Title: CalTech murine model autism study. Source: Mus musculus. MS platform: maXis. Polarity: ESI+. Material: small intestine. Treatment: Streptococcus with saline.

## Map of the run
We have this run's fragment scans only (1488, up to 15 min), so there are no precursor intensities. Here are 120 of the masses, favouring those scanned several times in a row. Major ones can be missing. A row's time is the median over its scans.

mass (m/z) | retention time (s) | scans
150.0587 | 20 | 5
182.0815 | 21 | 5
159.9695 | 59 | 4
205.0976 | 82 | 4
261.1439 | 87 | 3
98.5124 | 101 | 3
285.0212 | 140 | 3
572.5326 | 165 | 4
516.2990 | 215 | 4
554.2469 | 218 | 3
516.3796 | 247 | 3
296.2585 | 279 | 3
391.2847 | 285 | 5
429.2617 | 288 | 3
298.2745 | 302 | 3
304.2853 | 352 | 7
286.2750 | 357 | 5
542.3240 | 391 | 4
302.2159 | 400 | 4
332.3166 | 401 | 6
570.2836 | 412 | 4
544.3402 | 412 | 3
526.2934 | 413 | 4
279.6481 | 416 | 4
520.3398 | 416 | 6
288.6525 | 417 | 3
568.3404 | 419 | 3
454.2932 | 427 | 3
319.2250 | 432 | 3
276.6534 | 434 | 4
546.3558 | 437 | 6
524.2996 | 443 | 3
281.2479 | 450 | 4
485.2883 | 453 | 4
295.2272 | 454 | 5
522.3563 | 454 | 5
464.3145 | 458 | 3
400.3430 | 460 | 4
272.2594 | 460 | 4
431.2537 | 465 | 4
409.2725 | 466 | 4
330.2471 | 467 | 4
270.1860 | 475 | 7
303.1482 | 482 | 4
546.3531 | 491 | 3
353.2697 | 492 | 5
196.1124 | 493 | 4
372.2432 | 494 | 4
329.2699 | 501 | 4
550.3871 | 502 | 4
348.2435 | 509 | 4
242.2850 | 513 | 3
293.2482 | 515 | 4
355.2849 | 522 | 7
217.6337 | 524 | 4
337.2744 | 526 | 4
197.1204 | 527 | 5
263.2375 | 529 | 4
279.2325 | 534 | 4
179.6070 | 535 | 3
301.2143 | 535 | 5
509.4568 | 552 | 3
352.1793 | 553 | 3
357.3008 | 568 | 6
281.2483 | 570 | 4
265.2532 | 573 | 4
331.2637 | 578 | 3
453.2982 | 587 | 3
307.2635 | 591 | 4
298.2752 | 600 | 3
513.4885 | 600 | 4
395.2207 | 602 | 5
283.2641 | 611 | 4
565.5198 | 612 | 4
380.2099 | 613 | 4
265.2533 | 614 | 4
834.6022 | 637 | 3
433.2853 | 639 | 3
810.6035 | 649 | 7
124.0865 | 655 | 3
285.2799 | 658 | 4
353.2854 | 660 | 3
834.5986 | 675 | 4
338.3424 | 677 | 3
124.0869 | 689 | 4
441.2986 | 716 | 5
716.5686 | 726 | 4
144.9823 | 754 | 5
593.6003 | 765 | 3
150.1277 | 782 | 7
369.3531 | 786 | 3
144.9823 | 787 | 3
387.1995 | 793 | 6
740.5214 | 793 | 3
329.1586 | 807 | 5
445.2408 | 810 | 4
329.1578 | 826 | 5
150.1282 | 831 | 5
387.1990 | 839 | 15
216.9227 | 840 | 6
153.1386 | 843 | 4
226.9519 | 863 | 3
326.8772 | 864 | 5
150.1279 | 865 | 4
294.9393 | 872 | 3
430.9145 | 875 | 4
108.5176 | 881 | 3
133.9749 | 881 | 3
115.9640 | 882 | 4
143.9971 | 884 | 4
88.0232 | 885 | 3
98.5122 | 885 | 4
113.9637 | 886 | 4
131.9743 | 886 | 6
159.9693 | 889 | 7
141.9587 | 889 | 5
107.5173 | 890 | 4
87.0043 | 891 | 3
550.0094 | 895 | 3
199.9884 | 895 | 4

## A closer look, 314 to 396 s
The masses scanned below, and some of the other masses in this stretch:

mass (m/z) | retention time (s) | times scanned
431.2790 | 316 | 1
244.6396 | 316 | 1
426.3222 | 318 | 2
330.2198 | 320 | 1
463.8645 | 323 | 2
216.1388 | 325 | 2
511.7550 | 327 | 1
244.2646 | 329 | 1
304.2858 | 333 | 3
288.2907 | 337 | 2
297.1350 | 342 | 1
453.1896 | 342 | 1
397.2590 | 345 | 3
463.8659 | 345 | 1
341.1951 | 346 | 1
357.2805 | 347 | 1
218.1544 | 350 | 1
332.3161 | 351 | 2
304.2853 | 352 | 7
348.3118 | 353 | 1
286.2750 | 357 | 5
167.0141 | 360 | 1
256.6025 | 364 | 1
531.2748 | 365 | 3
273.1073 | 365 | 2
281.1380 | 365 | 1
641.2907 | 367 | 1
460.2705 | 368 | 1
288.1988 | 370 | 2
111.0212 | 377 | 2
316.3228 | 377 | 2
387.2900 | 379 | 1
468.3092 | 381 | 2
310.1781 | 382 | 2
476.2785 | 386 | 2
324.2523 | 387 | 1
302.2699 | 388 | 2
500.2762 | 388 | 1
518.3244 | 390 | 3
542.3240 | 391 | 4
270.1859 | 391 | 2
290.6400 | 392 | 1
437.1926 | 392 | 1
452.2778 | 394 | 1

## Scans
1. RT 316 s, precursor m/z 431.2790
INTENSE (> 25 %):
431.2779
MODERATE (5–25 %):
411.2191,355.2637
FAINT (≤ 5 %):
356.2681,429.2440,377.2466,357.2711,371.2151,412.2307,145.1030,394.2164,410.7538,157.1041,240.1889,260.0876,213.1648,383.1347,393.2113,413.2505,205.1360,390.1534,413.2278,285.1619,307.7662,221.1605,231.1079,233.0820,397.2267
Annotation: Best ion formula, uncertain: C24H40NaO5+. A better scan would help confirm this.

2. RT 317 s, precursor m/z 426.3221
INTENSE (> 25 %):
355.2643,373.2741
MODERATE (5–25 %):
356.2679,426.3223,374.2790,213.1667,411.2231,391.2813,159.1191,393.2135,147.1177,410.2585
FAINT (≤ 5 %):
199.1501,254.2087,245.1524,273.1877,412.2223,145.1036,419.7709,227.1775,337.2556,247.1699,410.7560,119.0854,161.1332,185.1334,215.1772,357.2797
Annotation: [M+NH4]+ of C24H40O5; probably cholic acid, CC(CCC(=O)O)C1CCC2C3C(O)CC4CC(O)CCC4(C)C3CC(O)C12C or a near isomer. A better scan would help confirm this.
Assigned peaks: 147.1177: C11H15+ | 355.2643: C24H35O2+ | 373.2741: C24H37O3+ loss of 2 H2O + NH3 | 426.3223: C24H44NO5+ (precursor)
Candidates for C24H40O5 [M+NH4]+, with the chance of each: cholic acid, CC(CCC(=O)O)C1CCC2C3C(O)CC4CC(O)CCC4(C)C3CC(O)C12C (0.13) | Muricholic acid, CC(CCC(=O)O)C1CCC2C3C(O)C(O)C4CC(O)CCC4(C)C3CCC12C (0.05) | 1,3,12-Trihydroxycholan-24-oic acid, CC(CCC(=O)O)C1CCC2C3CCC4CC(O)CC(O)C4(C)C3CC(O)C12C (0.04) | other (0.78)

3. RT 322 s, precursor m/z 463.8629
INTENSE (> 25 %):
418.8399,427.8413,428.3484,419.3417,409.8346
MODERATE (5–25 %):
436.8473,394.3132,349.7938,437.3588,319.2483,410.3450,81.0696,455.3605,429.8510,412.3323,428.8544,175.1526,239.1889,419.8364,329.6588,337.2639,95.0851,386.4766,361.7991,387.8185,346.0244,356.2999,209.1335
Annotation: Losses from the precursor: 2 H2O to 427.8413, CH3NO to 418.8399. Fragments with one fitting formula: 95.0851 C7H11+, 81.0696 C6H9+.

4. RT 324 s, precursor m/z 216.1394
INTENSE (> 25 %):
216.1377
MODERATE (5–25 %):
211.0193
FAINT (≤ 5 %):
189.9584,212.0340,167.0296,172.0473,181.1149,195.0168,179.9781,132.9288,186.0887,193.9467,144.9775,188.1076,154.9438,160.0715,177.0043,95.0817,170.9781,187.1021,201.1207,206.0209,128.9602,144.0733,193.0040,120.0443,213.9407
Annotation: Best ion formula, uncertain: C14H18NO+. A better scan would help confirm this.

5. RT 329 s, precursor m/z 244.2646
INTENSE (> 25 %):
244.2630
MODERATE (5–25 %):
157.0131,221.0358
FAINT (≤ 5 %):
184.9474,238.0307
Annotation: Best ion formula, uncertain: C15H34NO+. A better scan would help confirm this.

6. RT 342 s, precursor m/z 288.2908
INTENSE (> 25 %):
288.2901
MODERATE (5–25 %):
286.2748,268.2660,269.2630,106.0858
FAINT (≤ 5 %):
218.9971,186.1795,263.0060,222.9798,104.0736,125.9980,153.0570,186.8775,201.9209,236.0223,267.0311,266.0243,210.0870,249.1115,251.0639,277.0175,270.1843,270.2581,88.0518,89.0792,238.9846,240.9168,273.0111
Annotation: Best ion formula, uncertain: C17H38NO2+. A better scan would help confirm this.

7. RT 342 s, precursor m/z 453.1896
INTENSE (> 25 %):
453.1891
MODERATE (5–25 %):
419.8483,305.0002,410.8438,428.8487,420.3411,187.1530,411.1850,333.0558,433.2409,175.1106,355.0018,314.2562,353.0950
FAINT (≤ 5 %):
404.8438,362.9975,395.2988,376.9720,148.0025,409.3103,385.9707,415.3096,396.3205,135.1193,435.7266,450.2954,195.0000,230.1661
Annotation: The ion is C24H30NaO7+. This ion alone may not settle the call.

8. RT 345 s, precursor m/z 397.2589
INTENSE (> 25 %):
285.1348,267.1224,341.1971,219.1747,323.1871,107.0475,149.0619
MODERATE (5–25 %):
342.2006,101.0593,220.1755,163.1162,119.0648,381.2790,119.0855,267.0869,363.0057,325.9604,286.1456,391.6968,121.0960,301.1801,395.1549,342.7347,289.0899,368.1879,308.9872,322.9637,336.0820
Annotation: The ion is C22H37O6+.

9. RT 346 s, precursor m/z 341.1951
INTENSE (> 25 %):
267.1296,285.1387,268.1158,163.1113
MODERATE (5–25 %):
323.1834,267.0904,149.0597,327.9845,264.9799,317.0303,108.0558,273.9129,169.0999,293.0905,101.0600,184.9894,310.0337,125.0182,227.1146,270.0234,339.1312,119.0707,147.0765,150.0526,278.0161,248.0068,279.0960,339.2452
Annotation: Losses from the precursor: H2O to 323.1834. Fragments with one fitting formula: 147.0765 C5H11N2O3+, 119.0707 C5H11O3+, 108.0558 C5H6N3+, 101.0600 C5H9O2+.

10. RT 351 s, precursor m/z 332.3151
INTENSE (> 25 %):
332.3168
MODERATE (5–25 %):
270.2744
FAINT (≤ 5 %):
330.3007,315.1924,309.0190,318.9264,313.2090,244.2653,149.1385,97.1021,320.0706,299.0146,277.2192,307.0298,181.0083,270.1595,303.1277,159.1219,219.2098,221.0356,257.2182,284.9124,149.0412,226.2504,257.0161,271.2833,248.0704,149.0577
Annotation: Best ion formula, uncertain: C19H42NO3+. A better scan would help confirm this.

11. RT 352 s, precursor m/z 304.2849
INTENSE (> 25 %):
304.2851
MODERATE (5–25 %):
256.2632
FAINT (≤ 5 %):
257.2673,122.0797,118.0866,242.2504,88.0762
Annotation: [M+H]+ of C17H37NO3; a weak lead is N,N-bis(2-hydroxyethyl)tridecan-1-amine oxide, CCCCCCCCCCCCC[N+]([O-])(CCO)CCO or something close to it.
Assigned peaks: 88.0762: C4H10NO+ | 118.0866: C5H12NO2+ | 256.2632: C16H34NO+ loss of CH4O2 | 304.2851: C17H38NO3+ (precursor)
Candidates for C17H37NO3 [M+H]+, with the chance of each: N,N-bis(2-hydroxyethyl)tridecan-1-amine oxide, CCCCCCCCCCCCC[N+]([O-])(CCO)CCO (0.40) | other (0.60)

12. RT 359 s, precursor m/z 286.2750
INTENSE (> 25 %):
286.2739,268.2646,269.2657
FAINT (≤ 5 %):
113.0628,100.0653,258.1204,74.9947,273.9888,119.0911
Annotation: Ion C17H36NO2+, likely [M+H]+ of C17H35NO2; structure open. A better scan would help confirm this.
Assigned peaks: 268.2646: C17H34NO+ loss of H2O | 286.2739: C17H36NO2+ (precursor)

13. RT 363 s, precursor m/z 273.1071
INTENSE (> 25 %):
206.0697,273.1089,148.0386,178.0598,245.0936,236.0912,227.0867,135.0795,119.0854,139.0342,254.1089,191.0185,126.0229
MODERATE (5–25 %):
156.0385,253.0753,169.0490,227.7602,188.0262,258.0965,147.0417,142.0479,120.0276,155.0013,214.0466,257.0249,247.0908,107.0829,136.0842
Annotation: Fragments with one fitting formula: 119.0854 C9H11+.

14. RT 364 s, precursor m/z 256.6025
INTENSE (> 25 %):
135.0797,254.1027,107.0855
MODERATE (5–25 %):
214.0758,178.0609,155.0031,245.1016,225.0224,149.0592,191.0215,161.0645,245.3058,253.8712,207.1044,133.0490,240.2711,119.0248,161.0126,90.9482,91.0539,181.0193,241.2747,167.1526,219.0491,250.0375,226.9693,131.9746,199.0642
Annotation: No confident match or formula.

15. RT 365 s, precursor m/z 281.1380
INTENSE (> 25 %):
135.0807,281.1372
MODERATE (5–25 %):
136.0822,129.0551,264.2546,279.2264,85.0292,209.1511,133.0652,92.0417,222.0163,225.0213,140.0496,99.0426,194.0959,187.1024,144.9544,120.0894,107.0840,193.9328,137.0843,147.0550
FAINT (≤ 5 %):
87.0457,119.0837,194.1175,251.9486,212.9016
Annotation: Best ion formula, uncertain: C15H21O5+. A better scan would help confirm this.
Assigned peaks: 85.0292: C4H5O2+ | 129.0551: C6H9O3+ | 133.0652: C9H9O+ | 135.0807: C9H11O+ | 281.1372: C15H21O5+ (precursor)

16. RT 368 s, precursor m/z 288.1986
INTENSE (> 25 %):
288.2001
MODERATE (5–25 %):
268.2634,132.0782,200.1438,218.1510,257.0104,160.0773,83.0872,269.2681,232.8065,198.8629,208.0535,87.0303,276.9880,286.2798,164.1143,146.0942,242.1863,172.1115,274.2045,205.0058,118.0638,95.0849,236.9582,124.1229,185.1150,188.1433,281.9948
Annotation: Best ion formula, uncertain: C15H30NO2S+. A better scan would help confirm this.

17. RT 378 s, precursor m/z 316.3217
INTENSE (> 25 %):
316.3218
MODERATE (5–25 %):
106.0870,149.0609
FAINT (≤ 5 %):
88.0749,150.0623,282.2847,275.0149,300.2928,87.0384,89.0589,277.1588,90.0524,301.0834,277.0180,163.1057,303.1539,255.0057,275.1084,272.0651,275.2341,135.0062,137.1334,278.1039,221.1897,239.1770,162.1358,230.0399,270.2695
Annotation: Best ion formula, uncertain: C19H42NO2+.

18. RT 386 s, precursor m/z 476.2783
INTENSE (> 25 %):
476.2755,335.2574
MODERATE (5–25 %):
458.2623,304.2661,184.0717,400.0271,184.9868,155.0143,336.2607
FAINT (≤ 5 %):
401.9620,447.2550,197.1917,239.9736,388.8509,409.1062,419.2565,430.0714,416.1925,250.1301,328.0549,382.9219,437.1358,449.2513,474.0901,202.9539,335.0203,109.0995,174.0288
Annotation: Best ion formula, uncertain: C23H43NO7P+.

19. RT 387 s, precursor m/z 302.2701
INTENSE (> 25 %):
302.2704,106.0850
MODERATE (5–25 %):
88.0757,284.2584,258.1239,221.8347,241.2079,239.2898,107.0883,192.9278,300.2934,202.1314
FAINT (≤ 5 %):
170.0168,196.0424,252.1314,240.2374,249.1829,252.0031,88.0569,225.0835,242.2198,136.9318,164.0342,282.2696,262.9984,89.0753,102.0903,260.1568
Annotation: The ion is C17H36NO3+. A better scan would help confirm this.

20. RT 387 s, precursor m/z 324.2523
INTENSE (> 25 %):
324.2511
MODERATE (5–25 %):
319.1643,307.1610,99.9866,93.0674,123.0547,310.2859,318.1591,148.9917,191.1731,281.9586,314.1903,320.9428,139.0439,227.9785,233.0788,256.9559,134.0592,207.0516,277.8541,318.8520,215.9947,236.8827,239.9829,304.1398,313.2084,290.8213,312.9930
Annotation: Best ion formula, uncertain: C17H35NNaO3+. This ion alone may not settle the call. Much of the strong signal is not assigned to this ion.

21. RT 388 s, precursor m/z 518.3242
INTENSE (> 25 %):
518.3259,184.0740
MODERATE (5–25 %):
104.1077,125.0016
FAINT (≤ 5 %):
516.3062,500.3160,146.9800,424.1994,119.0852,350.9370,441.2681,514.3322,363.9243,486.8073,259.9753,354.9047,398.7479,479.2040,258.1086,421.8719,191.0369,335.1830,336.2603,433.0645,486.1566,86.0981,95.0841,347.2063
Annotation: A weak lead: LPC 18:3, C26H48NO7P, [M+H]+. A better scan would help confirm this.
Assigned peaks: 104.1077: C5H14NO+ | 119.0852: C9H11+ | 184.0740: C5H15NO4P+ | 500.3160: C26H47NO6P+ loss of H2O | 518.3259: C26H49NO7P+ (precursor)

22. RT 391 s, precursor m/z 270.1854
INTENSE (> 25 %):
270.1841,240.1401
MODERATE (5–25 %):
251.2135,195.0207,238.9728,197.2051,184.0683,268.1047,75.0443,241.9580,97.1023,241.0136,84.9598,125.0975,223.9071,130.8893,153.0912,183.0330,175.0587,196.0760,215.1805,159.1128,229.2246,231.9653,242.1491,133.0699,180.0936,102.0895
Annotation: Best ion formula, uncertain: C18H24NO+.

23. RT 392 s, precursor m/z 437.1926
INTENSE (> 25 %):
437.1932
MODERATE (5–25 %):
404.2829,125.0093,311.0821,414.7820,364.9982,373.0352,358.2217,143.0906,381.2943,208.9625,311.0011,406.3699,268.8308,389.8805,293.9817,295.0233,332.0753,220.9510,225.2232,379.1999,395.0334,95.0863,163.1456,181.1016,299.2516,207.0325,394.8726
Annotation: Best ion formula, uncertain: C24H30NaO6+. This ion alone may not settle the call.

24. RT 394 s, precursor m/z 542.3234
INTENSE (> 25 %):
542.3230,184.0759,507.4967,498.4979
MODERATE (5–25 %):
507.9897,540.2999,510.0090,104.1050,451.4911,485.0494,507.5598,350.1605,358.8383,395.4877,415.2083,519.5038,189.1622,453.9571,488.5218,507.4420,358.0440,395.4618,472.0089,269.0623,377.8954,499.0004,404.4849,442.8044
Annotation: The ion is C28H49NO7P+. A better scan would help confirm this. Much of the strong signal is not assigned to this ion.

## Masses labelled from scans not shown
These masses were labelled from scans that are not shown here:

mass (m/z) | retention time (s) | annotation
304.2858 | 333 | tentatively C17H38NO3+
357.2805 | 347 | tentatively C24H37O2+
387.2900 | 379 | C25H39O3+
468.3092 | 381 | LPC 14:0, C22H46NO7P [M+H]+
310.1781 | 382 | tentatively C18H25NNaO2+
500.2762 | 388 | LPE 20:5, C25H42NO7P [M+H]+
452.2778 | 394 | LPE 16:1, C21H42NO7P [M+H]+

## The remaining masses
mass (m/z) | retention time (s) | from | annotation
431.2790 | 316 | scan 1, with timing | probably [M+Na]+ of the molecule that gives 426.3222 (likely cholic acid or an isomer)
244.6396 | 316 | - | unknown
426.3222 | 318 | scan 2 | likely cholic acid or an isomer, C24H40O5 [M+NH4]+
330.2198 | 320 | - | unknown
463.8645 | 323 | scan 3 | unknown
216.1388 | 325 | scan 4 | tentatively C14H18NO+
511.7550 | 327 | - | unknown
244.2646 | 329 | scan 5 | tentatively C15H34NO+
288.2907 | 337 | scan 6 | tentatively C17H38NO2+
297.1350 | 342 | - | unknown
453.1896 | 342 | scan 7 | probably C24H30NaO7+
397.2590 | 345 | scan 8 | probably C22H37O6+
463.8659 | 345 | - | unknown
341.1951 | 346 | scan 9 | unknown
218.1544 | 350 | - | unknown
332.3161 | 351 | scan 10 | tentatively C19H42NO3+
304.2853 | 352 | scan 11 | tentatively N,N-bis(2-hydroxyethyl)tridecan-1-amine oxide or an isomer, C17H37NO3 [M+H]+, usually a lab contaminant
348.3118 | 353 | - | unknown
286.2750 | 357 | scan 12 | probably C17H35NO2 [M+H]+
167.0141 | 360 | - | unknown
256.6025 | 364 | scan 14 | unknown
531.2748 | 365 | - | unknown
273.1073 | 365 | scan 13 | unknown
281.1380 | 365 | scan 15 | tentatively C15H21O5+
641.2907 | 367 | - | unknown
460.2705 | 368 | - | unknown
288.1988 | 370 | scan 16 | tentatively C15H30NO2S+
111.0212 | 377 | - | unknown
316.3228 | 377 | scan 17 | tentatively C19H42NO2+
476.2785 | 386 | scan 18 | tentatively C23H43NO7P+
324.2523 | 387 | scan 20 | tentatively C17H35NNaO3+ (the spectrum may be mixed)
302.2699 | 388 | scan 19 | probably C17H36NO3+
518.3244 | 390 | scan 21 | tentatively LPC 18:3, C26H48NO7P [M+H]+
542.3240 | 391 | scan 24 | probably C28H49NO7P+ (the spectrum may be mixed)
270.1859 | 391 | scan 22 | tentatively C18H24NO+
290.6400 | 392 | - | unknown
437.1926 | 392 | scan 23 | tentatively C24H30NaO6+

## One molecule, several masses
- At 318 s, 2 masses probably come from one molecule, likely cholic acid or an isomer (C24H40O5): 426.3222 [M+NH4]+ and 431.2790 [M+Na]+.